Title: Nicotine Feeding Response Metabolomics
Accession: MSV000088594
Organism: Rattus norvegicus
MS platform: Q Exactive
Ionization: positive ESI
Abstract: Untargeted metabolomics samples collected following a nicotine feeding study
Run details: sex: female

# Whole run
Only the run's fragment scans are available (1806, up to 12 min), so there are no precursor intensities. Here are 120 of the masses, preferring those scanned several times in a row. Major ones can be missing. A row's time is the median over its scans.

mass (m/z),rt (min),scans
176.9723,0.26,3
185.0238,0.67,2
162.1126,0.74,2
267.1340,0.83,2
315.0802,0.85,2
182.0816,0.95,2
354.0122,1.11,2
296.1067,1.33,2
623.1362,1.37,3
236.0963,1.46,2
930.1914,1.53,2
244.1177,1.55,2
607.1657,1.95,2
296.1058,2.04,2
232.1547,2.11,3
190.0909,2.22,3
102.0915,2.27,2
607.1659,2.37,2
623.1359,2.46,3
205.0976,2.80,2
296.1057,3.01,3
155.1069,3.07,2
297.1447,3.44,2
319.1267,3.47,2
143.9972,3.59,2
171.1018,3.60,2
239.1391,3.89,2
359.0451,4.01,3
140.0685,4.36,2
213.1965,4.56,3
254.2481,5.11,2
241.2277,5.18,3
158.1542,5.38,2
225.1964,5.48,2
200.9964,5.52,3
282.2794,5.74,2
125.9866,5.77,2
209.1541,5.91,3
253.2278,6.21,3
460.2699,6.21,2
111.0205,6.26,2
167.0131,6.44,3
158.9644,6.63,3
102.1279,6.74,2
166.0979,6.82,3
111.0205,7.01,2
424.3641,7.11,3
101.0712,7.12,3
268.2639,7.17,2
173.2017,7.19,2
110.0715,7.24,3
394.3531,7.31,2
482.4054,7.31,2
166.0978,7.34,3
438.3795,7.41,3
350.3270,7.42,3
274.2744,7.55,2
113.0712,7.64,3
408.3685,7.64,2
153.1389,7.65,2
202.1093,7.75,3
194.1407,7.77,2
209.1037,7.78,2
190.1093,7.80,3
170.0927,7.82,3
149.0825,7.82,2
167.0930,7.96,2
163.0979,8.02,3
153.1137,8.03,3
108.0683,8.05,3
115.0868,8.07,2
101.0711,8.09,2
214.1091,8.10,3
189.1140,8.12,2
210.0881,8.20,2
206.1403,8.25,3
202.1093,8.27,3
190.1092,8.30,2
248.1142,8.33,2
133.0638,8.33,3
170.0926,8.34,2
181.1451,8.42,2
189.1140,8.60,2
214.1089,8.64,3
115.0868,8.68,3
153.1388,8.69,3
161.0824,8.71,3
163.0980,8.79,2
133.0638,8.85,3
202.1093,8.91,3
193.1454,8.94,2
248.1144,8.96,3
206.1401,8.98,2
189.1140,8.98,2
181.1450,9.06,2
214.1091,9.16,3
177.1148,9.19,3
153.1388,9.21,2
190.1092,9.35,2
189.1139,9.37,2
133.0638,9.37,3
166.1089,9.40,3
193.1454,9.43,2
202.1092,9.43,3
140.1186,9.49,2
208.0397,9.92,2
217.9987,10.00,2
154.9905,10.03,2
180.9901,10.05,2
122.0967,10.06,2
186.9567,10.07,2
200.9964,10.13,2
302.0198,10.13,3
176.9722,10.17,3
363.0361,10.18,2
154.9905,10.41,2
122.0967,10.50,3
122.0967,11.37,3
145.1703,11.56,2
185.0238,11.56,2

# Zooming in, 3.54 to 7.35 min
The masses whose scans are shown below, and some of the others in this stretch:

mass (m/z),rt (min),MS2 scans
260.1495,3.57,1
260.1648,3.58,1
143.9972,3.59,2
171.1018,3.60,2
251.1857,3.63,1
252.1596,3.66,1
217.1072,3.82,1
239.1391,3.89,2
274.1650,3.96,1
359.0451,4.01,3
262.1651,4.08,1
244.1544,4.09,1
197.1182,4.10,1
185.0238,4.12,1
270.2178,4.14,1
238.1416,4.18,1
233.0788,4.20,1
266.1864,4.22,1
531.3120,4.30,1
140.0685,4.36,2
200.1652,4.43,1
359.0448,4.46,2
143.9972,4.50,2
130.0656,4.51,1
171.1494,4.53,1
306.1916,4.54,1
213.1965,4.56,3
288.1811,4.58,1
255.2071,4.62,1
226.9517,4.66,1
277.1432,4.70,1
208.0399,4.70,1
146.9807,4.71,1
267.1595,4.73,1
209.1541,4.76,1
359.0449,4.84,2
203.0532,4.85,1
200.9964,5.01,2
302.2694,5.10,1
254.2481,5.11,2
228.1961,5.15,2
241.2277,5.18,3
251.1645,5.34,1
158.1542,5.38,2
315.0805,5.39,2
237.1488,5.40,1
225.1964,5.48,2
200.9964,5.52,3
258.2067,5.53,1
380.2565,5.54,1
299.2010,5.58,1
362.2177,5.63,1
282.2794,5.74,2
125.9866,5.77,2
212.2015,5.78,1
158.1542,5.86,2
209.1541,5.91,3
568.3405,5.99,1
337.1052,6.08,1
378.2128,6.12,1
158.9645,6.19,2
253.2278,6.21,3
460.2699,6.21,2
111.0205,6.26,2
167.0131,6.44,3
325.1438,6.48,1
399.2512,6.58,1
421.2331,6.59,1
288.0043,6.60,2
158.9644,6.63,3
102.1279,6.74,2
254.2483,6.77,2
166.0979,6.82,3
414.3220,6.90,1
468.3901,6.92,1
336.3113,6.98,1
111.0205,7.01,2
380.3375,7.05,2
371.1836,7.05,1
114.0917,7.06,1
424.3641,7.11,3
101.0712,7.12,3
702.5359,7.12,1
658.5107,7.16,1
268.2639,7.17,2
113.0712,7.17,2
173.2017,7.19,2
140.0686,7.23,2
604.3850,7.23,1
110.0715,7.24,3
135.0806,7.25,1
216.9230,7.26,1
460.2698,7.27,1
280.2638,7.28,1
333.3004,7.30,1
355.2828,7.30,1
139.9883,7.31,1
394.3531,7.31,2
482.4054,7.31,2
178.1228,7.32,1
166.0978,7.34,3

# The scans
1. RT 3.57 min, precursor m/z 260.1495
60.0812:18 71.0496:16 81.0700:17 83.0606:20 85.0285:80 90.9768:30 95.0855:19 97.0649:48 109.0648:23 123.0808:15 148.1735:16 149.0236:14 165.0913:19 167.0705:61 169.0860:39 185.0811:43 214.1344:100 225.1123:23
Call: Fragments are those of a acylcarnitine. Mass fits CAR 5:1;O, C12H21NO5, as [M+H]+.
Peak formulas, by exact mass: m/z 60.0812 C3H10N+ | m/z 71.0496 C4H7O+ | m/z 81.0700 C6H9+ | m/z 85.0285 C4H5O2+ | m/z 95.0855 C7H11+ | m/z 97.0649 C6H9O+ | m/z 109.0648 C7H9O+ | m/z 123.0808 C8H11O+ | m/z 165.0913 C10H13O2+ | m/z 167.0705 C9H11O3+ | m/z 169.0860 C9H13O3+ (C3H9NO2 lost) | m/z 185.0811 C9H13O4+ (C3H9NO lost) | m/z 225.1123 C12H17O4+ (H2O + NH3 lost)

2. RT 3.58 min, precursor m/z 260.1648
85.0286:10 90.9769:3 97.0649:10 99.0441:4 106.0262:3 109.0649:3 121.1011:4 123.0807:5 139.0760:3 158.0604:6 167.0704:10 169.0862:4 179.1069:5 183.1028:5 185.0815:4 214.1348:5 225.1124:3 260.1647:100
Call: Ion formula C16H22NO2+; adduct and structure open.
Peak formulas, by exact mass: m/z 85.0286 C4H5O2+ | m/z 97.0649 C6H9O+ | m/z 99.0441 C5H7O2+ | m/z 109.0649 C7H9O+ | m/z 121.1011 C9H13+ | m/z 123.0807 C8H11O+ | m/z 139.0760 C8H11O2+ | m/z 158.0604 C10H8NO+ | m/z 179.1069 C11H15O2+ (C5H7N lost) | m/z 214.1348 C15H18O+• | m/z 260.1647 precursor

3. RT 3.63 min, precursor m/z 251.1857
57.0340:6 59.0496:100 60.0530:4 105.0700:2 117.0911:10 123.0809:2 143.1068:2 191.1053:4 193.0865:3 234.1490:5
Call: C12H27O5+; most likely C12H26O5 as [M+H]+. No structure assigned. Likely class: Organooxygen compounds.
Peak formulas, by exact mass: m/z 57.0340 C3H5O+ | m/z 59.0496 C3H7O+ | m/z 117.0911 C6H13O2+
Structure candidates for C12H26O5 [M+H]+, most likely first: Tetrapropylene glycol, CC(O)COC(C)COC(C)COC(C)CO: 0.48 | CC(O)COCC(C)OC(C)COCC(C)O: 0.05 | 1-[2-[2-(2-hydroxypropoxy)propoxy]propoxy]propan-2-ol, CC(O)COCC(C)OCC(C)OCC(C)O: 0.04 | CC(O)COC(C)COCC(C)OCC(C)O: 0.04 | other: 0.39

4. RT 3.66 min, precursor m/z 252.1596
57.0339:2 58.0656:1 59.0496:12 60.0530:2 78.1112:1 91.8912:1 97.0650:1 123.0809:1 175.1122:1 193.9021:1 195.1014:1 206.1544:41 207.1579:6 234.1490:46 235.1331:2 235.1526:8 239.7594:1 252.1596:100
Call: C14H22NO3+; most likely C14H21NO3 as [M+H]+. No structure assigned.
Peak formulas, by exact mass: m/z 59.0496 C3H7O+ | m/z 206.1544 C13H20NO+ (CH2O2 lost) | m/z 234.1490 C14H20NO2+ (H2O lost) | m/z 235.1331 C14H19O3+ (NH3 lost) | m/z 252.1596 precursor
Structure candidates for C14H21NO3 [M+H]+, most likely first: CC(C)CC(NCCc1ccc(O)cc1)C(=O)O: 0.10 | 8-(5-hydroxy-6-methyl-2-pyridinyl)octanoic acid, Cc1nc(CCCCCCCC(=O)O)ccc1O: 0.06 | 2-[(2-hydroxy-2-phenylethyl)amino]-4-methylpentanoic acid, CC(C)CC(NCC(O)c1ccccc1)C(=O)O: 0.05 | other: 0.79

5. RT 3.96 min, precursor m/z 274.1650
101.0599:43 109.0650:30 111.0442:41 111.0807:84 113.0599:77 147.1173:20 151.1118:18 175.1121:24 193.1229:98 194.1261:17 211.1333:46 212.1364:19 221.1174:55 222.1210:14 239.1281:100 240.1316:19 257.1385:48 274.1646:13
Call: Ion formula C13H24NO5+; adduct and structure open.
Peak formulas, by exact mass: m/z 101.0599 C5H9O2+ | m/z 109.0650 C7H9O+ | m/z 111.0442 C6H7O2+ | m/z 111.0807 C7H11O+ | m/z 113.0599 C6H9O2+ | m/z 147.1173 C11H15+ | m/z 151.1118 C10H15O+ | m/z 175.1121 C12H15O+ | m/z 193.1229 C12H17O2+ | m/z 211.1333 C12H19O3+ (CH5NO2 lost) | m/z 221.1174 C13H17O3+ (2 H2O + NH3 lost) | m/z 239.1281 C13H19O4+ (H2O + NH3 lost) | m/z 257.1385 C13H21O5+ (NH3 lost) | m/z 274.1646 precursor

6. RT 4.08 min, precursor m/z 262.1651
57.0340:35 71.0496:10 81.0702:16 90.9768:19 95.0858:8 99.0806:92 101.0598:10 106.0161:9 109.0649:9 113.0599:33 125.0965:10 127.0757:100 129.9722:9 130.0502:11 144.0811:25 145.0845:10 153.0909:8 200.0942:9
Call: Ion formula C12H24NO5+; adduct and structure open.
Peak formulas, by exact mass: m/z 57.0340 C3H5O+ | m/z 71.0496 C4H7O+ | m/z 81.0702 C6H9+ | m/z 95.0858 C7H11+ | m/z 99.0806 C6H11O+ | m/z 101.0598 C5H9O2+ | m/z 109.0649 C7H9O+ | m/z 113.0599 C6H9O2+ | m/z 125.0965 C8H13O+ | m/z 127.0757 C7H11O2+ | m/z 153.0909 C9H13O2+

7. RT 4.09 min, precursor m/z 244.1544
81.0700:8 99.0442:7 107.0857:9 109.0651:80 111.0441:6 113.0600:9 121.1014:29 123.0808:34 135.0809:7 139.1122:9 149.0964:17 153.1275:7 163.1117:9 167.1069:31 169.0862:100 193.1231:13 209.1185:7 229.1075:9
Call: Ion formula C12H22NO4+; adduct and structure open.
Peak formulas, by exact mass: m/z 81.0700 C6H9+ | m/z 99.0442 C5H7O2+ | m/z 107.0857 C8H11+ | m/z 109.0651 C7H9O+ | m/z 111.0441 C6H7O2+ | m/z 113.0600 C6H9O2+ | m/z 121.1014 C9H13+ | m/z 123.0808 C8H11O+ | m/z 135.0809 C9H11O+ | m/z 139.1122 C9H15O+ | m/z 149.0964 C10H13O+ | m/z 153.1275 C10H17O+ (C2H5NO3 lost) | m/z 163.1117 C11H15O+ | m/z 167.1069 C10H15O2+ (C2H7NO2 lost) | m/z 169.0862 C9H13O3+ (C3H9NO lost) | m/z 209.1185 C12H17O3+ (H2O + NH3 lost)

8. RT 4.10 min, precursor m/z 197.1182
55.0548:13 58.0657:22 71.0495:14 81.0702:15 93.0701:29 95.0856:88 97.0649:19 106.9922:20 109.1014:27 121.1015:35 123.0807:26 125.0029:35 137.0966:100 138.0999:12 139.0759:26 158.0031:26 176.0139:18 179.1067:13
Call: Ion formula C11H17O3+; adduct and structure open.
Peak formulas, by exact mass: m/z 55.0548 C4H7+ | m/z 71.0495 C4H7O+ | m/z 81.0702 C6H9+ | m/z 93.0701 C7H9+ | m/z 95.0856 C7H11+ | m/z 97.0649 C6H9O+ | m/z 109.1014 C8H13+ (C3H4O3 lost) | m/z 121.1015 C9H13+ (C2H4O3 lost) | m/z 123.0807 C8H11O+ (C3H6O2 lost) | m/z 137.0966 C9H13O+ (C2H4O2 lost) | m/z 139.0759 C8H11O2+ (C3H6O lost) | m/z 179.1067 C11H15O2+ (H2O lost)

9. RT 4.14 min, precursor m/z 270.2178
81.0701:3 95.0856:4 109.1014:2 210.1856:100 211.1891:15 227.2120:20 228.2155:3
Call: C14H28N3O2+; most likely C14H27N3O2 as [M+H]+. No structure assigned.
Peak formulas, by exact mass: m/z 95.0856 C7H11+ | m/z 210.1856 C13H24NO+ (CH4N2O lost) | m/z 227.2120 C13H27N2O+ (HNCO lost)

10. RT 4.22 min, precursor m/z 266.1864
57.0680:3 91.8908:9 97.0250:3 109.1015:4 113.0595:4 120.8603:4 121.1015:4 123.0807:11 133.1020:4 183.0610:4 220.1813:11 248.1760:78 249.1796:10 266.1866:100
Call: C14H24N3O2+; most likely C14H23N3O2 as [M+H]+. No structure assigned.
Peak formulas, by exact mass: m/z 109.1015 C8H13+ | m/z 113.0595 C6H9O2+ | m/z 121.1015 C9H13+ | m/z 123.0807 C8H11O+ | m/z 133.1020 C10H13+ | m/z 220.1813 C13H22N3+ (CH2O2 lost) | m/z 248.1760 C14H22N3O+ (H2O lost) | m/z 266.1866 precursor

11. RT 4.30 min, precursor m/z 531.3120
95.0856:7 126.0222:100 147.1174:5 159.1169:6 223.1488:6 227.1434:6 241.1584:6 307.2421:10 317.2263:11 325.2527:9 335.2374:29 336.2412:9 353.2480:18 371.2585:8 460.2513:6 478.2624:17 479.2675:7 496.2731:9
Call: C26H47N2O7S+; most likely C26H43NO7S as [M+NH4]+. No structure assigned. Likely class: Steroids and steroid derivatives.
Peak formulas, by exact mass: m/z 95.0856 C7H11+ | m/z 126.0222 C2H8NO3S+ | m/z 147.1174 C11H15+ | m/z 159.1169 C12H15+ | m/z 227.1434 C16H19O+ | m/z 241.1584 C17H21O+ | m/z 325.2527 C23H33O+ | m/z 371.2585 C24H35O3+ | m/z 460.2513 C26H38NO4S+ | m/z 478.2624 C26H40NO5S+ (2 H2O + NH3 lost) | m/z 496.2731 C26H42NO6S+ (H2O + NH3 lost)
Structure candidates for C26H43NO7S [M+NH4]+, most likely first: CC(CCC(=O)NCCS(=O)(=O)O)C1CCC2C3C(=O)C(O)C4CC(O)CCC4(C)C3CCC12C (in silico): 0.14 | 7-oxo-taurodeoxycholate, CC(CCC(=O)NCCS(=O)(=O)O)C1CCC2C3C(=O)CC4CC(O)CCC4(C)C3CC(O)C12C: 0.14 | other: 0.72

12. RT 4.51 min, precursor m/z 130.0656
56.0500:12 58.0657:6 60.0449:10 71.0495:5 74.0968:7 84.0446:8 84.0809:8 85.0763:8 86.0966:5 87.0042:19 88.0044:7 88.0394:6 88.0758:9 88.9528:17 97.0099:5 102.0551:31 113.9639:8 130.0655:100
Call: Best ion formula, uncertain: C9H8N+. May be an in-source fragment.

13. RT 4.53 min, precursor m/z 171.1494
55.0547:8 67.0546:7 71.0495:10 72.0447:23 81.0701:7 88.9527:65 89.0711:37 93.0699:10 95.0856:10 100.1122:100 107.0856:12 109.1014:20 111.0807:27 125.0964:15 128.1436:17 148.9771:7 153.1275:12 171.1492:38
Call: C9H19N2O+; most likely C9H18N2O as [M+H]+. No structure assigned.
Peak formulas, by exact mass: m/z 55.0547 C4H7+ | m/z 67.0546 C5H7+ | m/z 71.0495 C4H7O+ | m/z 72.0447 C3H6NO+ (C6H13N lost) | m/z 81.0701 C6H9+ (C3H10N2O lost) | m/z 89.0711 C3H9N2O+ (C6H10 lost) | m/z 93.0699 C7H9+ | m/z 95.0856 C7H11+ (C2H8N2O lost) | m/z 100.1122 C6H14N+ (C3H5NO lost) | m/z 107.0856 C8H11+ | m/z 109.1014 C8H13+ (CH6N2O lost) | m/z 111.0807 C7H11O+ (C2H8N2 lost) | m/z 125.0964 C8H13O+ (CH6N2 lost) | m/z 128.1436 C8H18N+ (HNCO lost) | m/z 171.1492 precursor

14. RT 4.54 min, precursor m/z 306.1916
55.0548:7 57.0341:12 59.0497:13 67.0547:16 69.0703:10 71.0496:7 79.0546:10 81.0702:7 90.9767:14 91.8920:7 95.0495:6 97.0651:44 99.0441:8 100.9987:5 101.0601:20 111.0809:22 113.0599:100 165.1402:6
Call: C14H28NO6+; most likely C14H24O6 as [M+NH4]+. No structure assigned.
Peak formulas, by exact mass: m/z 55.0548 C4H7+ | m/z 57.0341 C3H5O+ | m/z 59.0497 C3H7O+ | m/z 67.0547 C5H7+ | m/z 69.0703 C5H9+ | m/z 71.0496 C4H7O+ | m/z 79.0546 C6H7+ | m/z 81.0702 C6H9+ | m/z 95.0495 C6H7O+ | m/z 97.0651 C6H9O+ | m/z 99.0441 C5H7O2+ | m/z 101.0601 C5H9O2+ | m/z 111.0809 C7H11O+ | m/z 113.0599 C6H9O2+

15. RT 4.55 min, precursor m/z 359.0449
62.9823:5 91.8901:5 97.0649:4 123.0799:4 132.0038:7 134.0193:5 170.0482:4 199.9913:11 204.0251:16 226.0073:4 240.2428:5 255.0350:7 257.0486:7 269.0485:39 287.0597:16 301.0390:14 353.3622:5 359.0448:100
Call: Ranked ion formulas (unconfirmed): C9H12N4NaO10+, score 0.43; C15H11N4O5S+, score 0.38. By mass alone: 97.0649 C6H9O+.

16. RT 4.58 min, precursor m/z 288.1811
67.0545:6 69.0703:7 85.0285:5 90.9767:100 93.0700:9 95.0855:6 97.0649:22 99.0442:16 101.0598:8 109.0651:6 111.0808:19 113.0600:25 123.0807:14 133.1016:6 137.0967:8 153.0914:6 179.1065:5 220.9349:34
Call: Best ion formula, uncertain: C14H26NO5+. Another ion of the same compound would help confirm this. Much of the strong signal is not assigned to this ion.

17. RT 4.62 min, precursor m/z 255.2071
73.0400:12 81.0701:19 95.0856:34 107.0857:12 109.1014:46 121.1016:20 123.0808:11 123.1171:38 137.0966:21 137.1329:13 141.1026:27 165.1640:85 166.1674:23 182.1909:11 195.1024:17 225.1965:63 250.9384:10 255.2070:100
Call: Best ion formula, uncertain: C14H27N2O2+.
Peak formulas, by exact mass: m/z 73.0400 C2H5N2O+ | m/z 81.0701 C6H9+ | m/z 95.0856 C7H11+ | m/z 107.0857 C8H11+ | m/z 109.1014 C8H13+ | m/z 121.1016 C9H13+ | m/z 123.0808 C8H11O+ | m/z 123.1171 C9H15+ | m/z 137.0966 C9H13O+ | m/z 137.1329 C10H17+ | m/z 141.1026 C7H13N2O+ | m/z 165.1640 C12H21+ (C2H6N2O2 lost) | m/z 182.1909 C12H24N+ (C2H3NO2 lost) | m/z 225.1965 C13H25N2O+ (CH2O lost) | m/z 255.2070 precursor

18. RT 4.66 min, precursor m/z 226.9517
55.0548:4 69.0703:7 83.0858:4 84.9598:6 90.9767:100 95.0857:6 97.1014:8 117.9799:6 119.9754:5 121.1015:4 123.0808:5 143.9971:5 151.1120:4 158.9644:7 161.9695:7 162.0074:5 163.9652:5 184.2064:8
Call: Likely salt cluster ion. A better scan would help confirm this.

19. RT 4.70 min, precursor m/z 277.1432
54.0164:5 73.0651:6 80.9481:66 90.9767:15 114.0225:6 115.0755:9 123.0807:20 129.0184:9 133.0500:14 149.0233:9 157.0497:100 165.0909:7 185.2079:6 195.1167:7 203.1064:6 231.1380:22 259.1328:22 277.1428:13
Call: C16H21O4+; most likely C16H20O4 as [M+H]+. No structure assigned. A better scan would help confirm this.
Peak formulas, by exact mass: m/z 73.0651 C4H9O+ | m/z 115.0755 C6H11O2+ | m/z 123.0807 C8H11O+ | m/z 129.0184 C5H5O4+ | m/z 133.0500 C5H9O4+ | m/z 149.0233 C8H5O3+ | m/z 157.0497 C7H9O4+ | m/z 165.0909 C10H13O2+ | m/z 195.1167 C15H15+ | m/z 203.1064 C13H15O2+ (C3H6O2 lost) | m/z 231.1380 C15H19O2+ (CH2O2 lost) | m/z 259.1328 C16H19O3+ (H2O lost) | m/z 277.1428 precursor
Structure candidates, most likely first: CC(=CCC1=C(C)C(=O)C(C)=C(C)C1=O)CCC(=O)O as [M+H]+: 0.09 | CC1=C(C)C(=O)C(CCC2(C)CCC(=O)O2)=C(C)C1=O as [M+H]+: 0.08 | Tocopheronic acid, CC1=C(C)C(=O)C(CCC(C)(O)CCC(=O)O)=C(C)C1=O as [M+H-H2O]+: 0.03 | other: 0.80

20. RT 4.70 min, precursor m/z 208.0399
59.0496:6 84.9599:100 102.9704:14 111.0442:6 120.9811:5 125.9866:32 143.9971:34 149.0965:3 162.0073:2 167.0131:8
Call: Likely calcium adduct ion: CaC7H10N3O2+.

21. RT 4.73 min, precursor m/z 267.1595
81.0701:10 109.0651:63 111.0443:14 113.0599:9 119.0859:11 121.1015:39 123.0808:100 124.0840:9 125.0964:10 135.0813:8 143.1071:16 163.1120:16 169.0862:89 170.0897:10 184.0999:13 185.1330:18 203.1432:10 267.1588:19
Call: Ion formula C15H23O4+; adduct and structure open.
Peak formulas, by exact mass: m/z 81.0701 C6H9+ | m/z 109.0651 C7H9O+ | m/z 111.0443 C6H7O2+ | m/z 113.0599 C6H9O2+ | m/z 119.0859 C9H11+ | m/z 121.1015 C9H13+ | m/z 123.0808 C8H11O+ | m/z 125.0964 C8H13O+ | m/z 135.0813 C9H11O+ | m/z 143.1071 C8H15O2+ | m/z 163.1120 C11H15O+ | m/z 169.0862 C9H13O3+ (C6H10O lost) | m/z 185.1330 C14H17+ | m/z 203.1432 C14H19O+ (CH2O2 + H2O lost) | m/z 267.1588 precursor

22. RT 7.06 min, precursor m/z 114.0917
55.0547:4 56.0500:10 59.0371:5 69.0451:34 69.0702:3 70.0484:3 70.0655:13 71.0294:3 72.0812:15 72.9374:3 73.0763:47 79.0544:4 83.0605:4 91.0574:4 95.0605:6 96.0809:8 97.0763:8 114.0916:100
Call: C6H12NO+; most likely C6H11NO as [M+H]+. No structure assigned.

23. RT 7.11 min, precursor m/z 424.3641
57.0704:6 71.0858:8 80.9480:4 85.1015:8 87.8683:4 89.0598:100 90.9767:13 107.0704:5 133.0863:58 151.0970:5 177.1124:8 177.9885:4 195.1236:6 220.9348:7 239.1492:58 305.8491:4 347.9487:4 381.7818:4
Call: Likely Laureth-5, CCCCCCCCCCCCOCCOCCOCCOCCOCCO or a close isomer (C22H46O6, [M+NH4]+). Likely class: Organooxygen compounds.
Peak formulas, by exact mass: m/z 57.0704 C4H9+ | m/z 71.0858 C5H11+ | m/z 85.1015 C6H13+ | m/z 107.0704 C4H11O3+ | m/z 151.0970 C6H15O4+ | m/z 195.1236 C8H19O5+ | m/z 239.1492 C10H23O6+
Structure candidates for C22H46O6 [M+NH4]+, most likely first: Laureth-5, CCCCCCCCCCCCOCCOCCOCCOCCOCCO: 0.48 | CCCCCCCCCCC(C)OCCOCCOCCOCCOCCO: 0.17 | CCCCCCCCCC(CC)OCCOCCOCCOCCOCCO: 0.09 | CCCCCCCC(CCCC)OCCOCCOCCOCCOCCO: 0.04 | other: 0.22

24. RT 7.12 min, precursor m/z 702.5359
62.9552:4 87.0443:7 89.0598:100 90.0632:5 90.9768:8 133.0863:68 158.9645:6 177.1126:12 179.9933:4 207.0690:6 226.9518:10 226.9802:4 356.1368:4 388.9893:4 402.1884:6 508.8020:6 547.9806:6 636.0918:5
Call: [M+NH4]+ of C35H72O12; a weak lead is CCCCCCCCCCCCCOCCOCCOCCOCCOCCOCCOCCOCCOCCOCCOCCO or something close to it. Likely class: Organooxygen compounds.
Peak formulas, by exact mass: m/z 87.0443 C4H7O2+ | m/z 89.0598 C4H9O2+ | m/z 133.0863 C6H13O3+ | m/z 177.1126 C8H17O4+

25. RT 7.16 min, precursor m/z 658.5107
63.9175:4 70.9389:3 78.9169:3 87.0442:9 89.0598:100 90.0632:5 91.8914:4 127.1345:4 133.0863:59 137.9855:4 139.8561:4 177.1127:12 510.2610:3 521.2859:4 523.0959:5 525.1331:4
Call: C33H72NO11+; most likely C33H68O11 as [M+NH4]+. No structure assigned. Likely class: Organooxygen compounds.
Peak formulas, by exact mass: m/z 87.0442 C4H7O2+ | m/z 89.0598 C4H9O2+ | m/z 133.0863 C6H13O3+ | m/z 177.1127 C8H17O4+
Structure candidates for C33H68O11 [M+NH4]+, most likely first: C13-Alcohol-10-ethoxylate, CCCCCCCCCCCCCOCCOCCOCCOCCOCCOCCOCCOCCOCCOCCO: 0.23 | CCCCCCCCCCCC(C)OCCOCCOCCOCCOCCOCCOCCOCCOCCOCCO: 0.20 | CC(C)CCCCCCCCCCOCCOCCOCCOCCOCCOCCOCCOCCOCCOCCO: 0.05 | other: 0.52

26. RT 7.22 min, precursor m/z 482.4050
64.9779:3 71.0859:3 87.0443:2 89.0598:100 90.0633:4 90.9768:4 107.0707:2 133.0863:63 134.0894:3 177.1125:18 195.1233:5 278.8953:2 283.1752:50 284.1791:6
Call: C25H56NO7+; most likely C25H52O7 as [M+NH4]+. No structure assigned. Likely class: Organooxygen compounds.
Peak formulas, by exact mass: m/z 195.1233 C8H19O5+ | m/z 283.1752 C12H27O7+
Structure candidates for C25H52O7 [M+NH4]+, most likely first: CCCCCCCCCCCCCOCCOCCOCCOCCOCCOCCO: 0.27 | CCCCCCCCCCCC(C)OCCOCCOCCOCCOCCOCCO (in silico): 0.08 | other: 0.65

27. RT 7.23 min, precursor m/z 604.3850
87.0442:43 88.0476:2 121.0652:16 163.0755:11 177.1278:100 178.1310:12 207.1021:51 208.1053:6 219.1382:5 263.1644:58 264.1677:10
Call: [M+NH4]+ of C34H50O8, probably Cc1cc(CCC(=O)OCCOCCOCCOC(=O)CCc2cc(C)c(O)c(C(C)(C)C)c2)cc(C(C)(C)C)c1O. Likely class: Benzene and substituted derivatives.
Peak formulas, by exact mass: m/z 87.0442 C4H7O2+ | m/z 121.0652 C8H9O+ | m/z 163.0755 C10H11O2+ | m/z 177.1278 C12H17O+ | m/z 207.1021 C12H15O3+ | m/z 219.1382 C14H19O2+ | m/z 263.1644 C16H23O3+
Structure candidates for C34H50O8 [M+NH4]+, most likely first: Cc1cc(CCC(=O)OCCOCCOCCOC(=O)CCc2cc(C)c(O)c(C(C)(C)C)c2)cc(C(C)(C)C)c1O: 0.85 | other: 0.15

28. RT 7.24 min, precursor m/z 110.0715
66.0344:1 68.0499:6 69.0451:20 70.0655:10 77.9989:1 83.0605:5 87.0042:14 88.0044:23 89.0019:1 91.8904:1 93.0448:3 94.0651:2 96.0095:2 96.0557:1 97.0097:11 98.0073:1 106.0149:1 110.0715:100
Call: Ion formula C5H8N3+; adduct and structure open. A better scan would help confirm this.

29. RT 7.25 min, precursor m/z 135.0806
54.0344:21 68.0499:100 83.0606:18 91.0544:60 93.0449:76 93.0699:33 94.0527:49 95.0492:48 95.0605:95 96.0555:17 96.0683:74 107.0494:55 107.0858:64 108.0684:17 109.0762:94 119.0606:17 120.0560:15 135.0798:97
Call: Ion formula C9H11O+; adduct and structure open. A better scan would help confirm this.

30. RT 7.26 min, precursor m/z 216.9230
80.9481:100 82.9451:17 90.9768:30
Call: Likely salt cluster ion: C2O2ClF3Na3+.

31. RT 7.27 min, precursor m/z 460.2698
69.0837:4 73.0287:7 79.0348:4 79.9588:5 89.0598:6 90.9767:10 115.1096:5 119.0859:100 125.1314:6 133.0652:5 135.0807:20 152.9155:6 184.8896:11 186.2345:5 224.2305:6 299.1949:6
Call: Ranked ion formulas (unconfirmed): C26H38NO6+, score 0.22. By mass alone: 135.0807 C9H11O+, 119.0859 C9H11+, 89.0598 C4H9O2+, 73.0287 C3H5O2+.

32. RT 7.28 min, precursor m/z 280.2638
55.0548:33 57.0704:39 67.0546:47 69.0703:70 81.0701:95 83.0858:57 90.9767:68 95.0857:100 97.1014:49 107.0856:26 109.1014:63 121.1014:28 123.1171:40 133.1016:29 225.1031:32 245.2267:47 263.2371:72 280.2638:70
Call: A weak lead: FA 18:2 amide, C18H33NO, [M+H]+.
Peak formulas, by exact mass: m/z 55.0548 C4H7+ | m/z 57.0704 C4H9+ | m/z 67.0546 C5H7+ | m/z 69.0703 C5H9+ | m/z 81.0701 C6H9+ | m/z 83.0858 C6H11+ | m/z 95.0857 C7H11+ | m/z 97.1014 C7H13+ | m/z 107.0856 C8H11+ | m/z 109.1014 C8H13+ | m/z 121.1014 C9H13+ | m/z 123.1171 C9H15+ | m/z 133.1016 C10H13+ | m/z 245.2267 C18H29+ (H2O + NH3 lost) | m/z 263.2371 C18H31O+ (NH3 lost) | m/z 280.2638 precursor

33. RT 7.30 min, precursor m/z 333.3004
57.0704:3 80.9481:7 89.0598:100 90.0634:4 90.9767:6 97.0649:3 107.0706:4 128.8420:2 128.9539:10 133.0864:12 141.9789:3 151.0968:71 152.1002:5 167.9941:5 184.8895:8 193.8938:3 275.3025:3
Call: Likely 2-[2-(2-tridecoxyethoxy)ethoxy]ethanol, CCCCCCCCCCCCCOCCOCCOCCO or a close isomer (C19H40O4, [M+H]+). Likely class: Organooxygen compounds.
Peak formulas, by exact mass: m/z 107.0706 C4H11O3+ | m/z 151.0968 C6H15O4+

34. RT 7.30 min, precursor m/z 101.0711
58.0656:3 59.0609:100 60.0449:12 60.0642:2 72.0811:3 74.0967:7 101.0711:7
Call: C4H9N2O+; most likely C4H8N2O as [M+H]+. No structure assigned. Likely class: Carboxylic acids and derivatives.
Peak formulas, by exact mass: m/z 59.0609 C2H7N2+ (C2H2O lost) | m/z 60.0449 C2H6NO+ (C2H3N lost) | m/z 101.0711 precursor
Structure candidates for C4H8N2O [M+H]+, most likely first: N-(1-aminoethylidene)acetamide, CC(=O)N=C(C)N: 0.20 | N-(methyliminomethyl)acetamide, CN=CNC(C)=O: 0.05 | other: 0.75

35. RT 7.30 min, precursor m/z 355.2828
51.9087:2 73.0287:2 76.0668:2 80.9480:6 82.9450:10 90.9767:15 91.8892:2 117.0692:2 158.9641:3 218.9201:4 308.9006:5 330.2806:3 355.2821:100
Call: Elutes with scan 33, and together they fit one molecule, C19H40O4, as [M+H]+ there and [M+Na]+ here. That would make the ion C19H40NaO4+.

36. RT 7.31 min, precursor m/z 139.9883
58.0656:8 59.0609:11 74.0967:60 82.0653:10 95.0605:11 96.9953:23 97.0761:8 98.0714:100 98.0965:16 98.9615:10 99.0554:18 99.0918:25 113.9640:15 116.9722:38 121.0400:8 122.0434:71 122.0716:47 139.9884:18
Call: No confident match or formula.

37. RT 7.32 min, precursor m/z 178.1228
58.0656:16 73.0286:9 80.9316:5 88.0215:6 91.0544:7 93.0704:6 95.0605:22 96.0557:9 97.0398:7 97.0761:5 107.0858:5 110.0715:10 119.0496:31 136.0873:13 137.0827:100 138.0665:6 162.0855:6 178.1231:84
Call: Best ion formula, uncertain: C11H16NO+.

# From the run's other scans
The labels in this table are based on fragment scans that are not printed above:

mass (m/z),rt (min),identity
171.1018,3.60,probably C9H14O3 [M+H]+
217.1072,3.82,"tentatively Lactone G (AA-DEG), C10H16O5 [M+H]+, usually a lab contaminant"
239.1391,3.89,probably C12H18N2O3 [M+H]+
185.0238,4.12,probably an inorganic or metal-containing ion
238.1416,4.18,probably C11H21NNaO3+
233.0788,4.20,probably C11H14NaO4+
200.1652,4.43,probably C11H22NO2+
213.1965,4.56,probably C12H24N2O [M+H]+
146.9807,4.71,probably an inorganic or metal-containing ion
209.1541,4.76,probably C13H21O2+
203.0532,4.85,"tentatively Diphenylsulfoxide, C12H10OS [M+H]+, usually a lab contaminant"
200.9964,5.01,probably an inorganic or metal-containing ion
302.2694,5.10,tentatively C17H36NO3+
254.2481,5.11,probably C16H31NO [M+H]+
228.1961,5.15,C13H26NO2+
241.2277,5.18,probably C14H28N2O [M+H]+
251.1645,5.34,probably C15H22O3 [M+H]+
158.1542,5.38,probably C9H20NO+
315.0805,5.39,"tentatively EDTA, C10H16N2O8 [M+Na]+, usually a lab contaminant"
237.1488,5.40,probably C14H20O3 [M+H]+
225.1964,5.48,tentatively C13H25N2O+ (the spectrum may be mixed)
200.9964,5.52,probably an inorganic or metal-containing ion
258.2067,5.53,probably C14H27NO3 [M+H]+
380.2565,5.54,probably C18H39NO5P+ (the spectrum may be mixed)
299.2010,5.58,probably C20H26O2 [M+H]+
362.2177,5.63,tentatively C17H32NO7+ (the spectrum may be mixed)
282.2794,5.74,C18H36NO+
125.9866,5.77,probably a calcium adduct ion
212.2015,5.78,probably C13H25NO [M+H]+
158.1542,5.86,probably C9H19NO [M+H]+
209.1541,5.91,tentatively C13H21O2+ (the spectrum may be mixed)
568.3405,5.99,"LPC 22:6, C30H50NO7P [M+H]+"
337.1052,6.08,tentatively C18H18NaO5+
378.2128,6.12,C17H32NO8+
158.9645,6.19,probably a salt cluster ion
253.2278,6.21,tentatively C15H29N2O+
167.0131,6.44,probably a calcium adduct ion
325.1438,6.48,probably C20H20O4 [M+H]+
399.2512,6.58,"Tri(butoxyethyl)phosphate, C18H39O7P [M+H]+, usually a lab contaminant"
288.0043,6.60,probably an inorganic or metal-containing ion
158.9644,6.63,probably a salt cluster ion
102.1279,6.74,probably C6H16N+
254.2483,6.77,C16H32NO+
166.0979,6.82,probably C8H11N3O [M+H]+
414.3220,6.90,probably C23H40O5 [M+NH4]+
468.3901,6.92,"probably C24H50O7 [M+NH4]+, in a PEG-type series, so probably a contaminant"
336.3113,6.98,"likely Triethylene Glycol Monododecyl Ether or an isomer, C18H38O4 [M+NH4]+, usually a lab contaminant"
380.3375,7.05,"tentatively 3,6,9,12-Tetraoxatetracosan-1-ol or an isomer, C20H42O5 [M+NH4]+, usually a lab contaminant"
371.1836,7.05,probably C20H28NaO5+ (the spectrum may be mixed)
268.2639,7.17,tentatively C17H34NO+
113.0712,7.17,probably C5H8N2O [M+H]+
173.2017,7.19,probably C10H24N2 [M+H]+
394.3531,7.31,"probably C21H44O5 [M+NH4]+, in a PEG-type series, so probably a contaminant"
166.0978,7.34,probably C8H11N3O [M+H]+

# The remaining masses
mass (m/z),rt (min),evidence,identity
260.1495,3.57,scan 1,"CAR 5:1;O, C12H21NO5 [M+H]+"
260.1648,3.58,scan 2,C16H22NO2+
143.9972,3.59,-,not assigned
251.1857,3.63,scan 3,probably C12H26O5 [M+H]+
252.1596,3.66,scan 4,probably C14H21NO3 [M+H]+
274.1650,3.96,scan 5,C13H24NO5+
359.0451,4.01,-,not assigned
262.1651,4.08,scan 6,C12H24NO5+
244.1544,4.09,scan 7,C12H22NO4+
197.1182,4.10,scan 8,C11H17O3+
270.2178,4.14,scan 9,probably C14H27N3O2 [M+H]+
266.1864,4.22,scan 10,probably C14H23N3O2 [M+H]+
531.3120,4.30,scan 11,probably C26H43NO7S [M+NH4]+
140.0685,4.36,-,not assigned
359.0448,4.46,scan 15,not assigned
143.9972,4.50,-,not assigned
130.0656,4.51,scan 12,tentatively C9H8N+
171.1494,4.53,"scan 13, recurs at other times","probably C9H18N2O [M+H]+ (perhaps background, or a peak's tail)"
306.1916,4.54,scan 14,probably C14H24O6 [M+NH4]+
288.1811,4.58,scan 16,tentatively C14H26NO5+ (the spectrum may be mixed)
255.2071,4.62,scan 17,tentatively C14H27N2O2+
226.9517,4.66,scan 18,probably a salt cluster ion
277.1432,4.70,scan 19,probably C16H20O4 [M+H]+
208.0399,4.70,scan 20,probably a calcium adduct ion
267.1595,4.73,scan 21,C15H23O4+
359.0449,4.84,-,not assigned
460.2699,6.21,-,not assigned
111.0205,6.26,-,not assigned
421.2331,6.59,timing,"probably [M+Na]+ of the molecule that gives 399.2512 (Tri(butoxyethyl)phosphate), usually a lab contaminant"
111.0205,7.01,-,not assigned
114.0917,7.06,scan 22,probably C6H11NO [M+H]+
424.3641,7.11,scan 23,"likely Laureth-5 or an isomer, C22H46O6 [M+NH4]+, usually a lab contaminant"
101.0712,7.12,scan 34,probably C4H8N2O [M+H]+
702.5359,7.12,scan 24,"tentatively CCCCCCCCCCCCCOCCOCCOCCOCCOCCOCCOCCOCCOCCOCCOCCO or an isomer, C35H72O12 [M+NH4]+, usually a lab contaminant"
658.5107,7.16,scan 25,probably C33H68O11 [M+NH4]+
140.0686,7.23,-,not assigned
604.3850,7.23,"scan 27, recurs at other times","likely Cc1cc(CCC(=O)OCCOCCOCCOC(=O)CCc2cc(C)c(O)c(C(C)(C)C)c2)cc(C(C)(C)C)c1O, C34H50O8 [M+NH4]+, usually a lab contaminant (perhaps background, or a peak's tail)"
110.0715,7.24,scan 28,probably C5H8N3+
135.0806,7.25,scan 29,probably C9H11O+
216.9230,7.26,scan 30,probably a salt cluster ion
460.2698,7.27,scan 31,not assigned
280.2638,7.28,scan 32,"tentatively FA 18:2 amide, C18H33NO [M+H]+"
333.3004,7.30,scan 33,"likely 2-[2-(2-tridecoxyethoxy)ethoxy]ethanol or an isomer, C19H40O4 [M+H]+, usually a lab contaminant"
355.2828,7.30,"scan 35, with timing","probably [M+Na]+ of the molecule that gives 333.3004 (likely 2-[2-(2-tridecoxyethoxy)ethoxy]ethanol or an isomer), usually a lab contaminant"
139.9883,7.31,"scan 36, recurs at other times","not assigned (perhaps background, or a peak's tail)"
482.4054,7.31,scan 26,"probably C25H52O7 [M+NH4]+, in a PEG-type series, so probably a contaminant"
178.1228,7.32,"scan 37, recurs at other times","tentatively C11H16NO+ (perhaps background, or a peak's tail)"

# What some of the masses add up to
- At 6.58 min, 2 masses probably come from one molecule, Tri(butoxyethyl)phosphate (C18H39O7P), usually a lab contaminant: 399.2512 [M+H]+ and 421.2331 [M+Na]+.
- At 7.30 min, 2 masses probably come from one molecule, likely 2-[2-(2-tridecoxyethoxy)ethoxy]ethanol or an isomer (C19H40O4), usually a lab contaminant: 333.3004 [M+H]+ and 355.2828 [M+Na]+.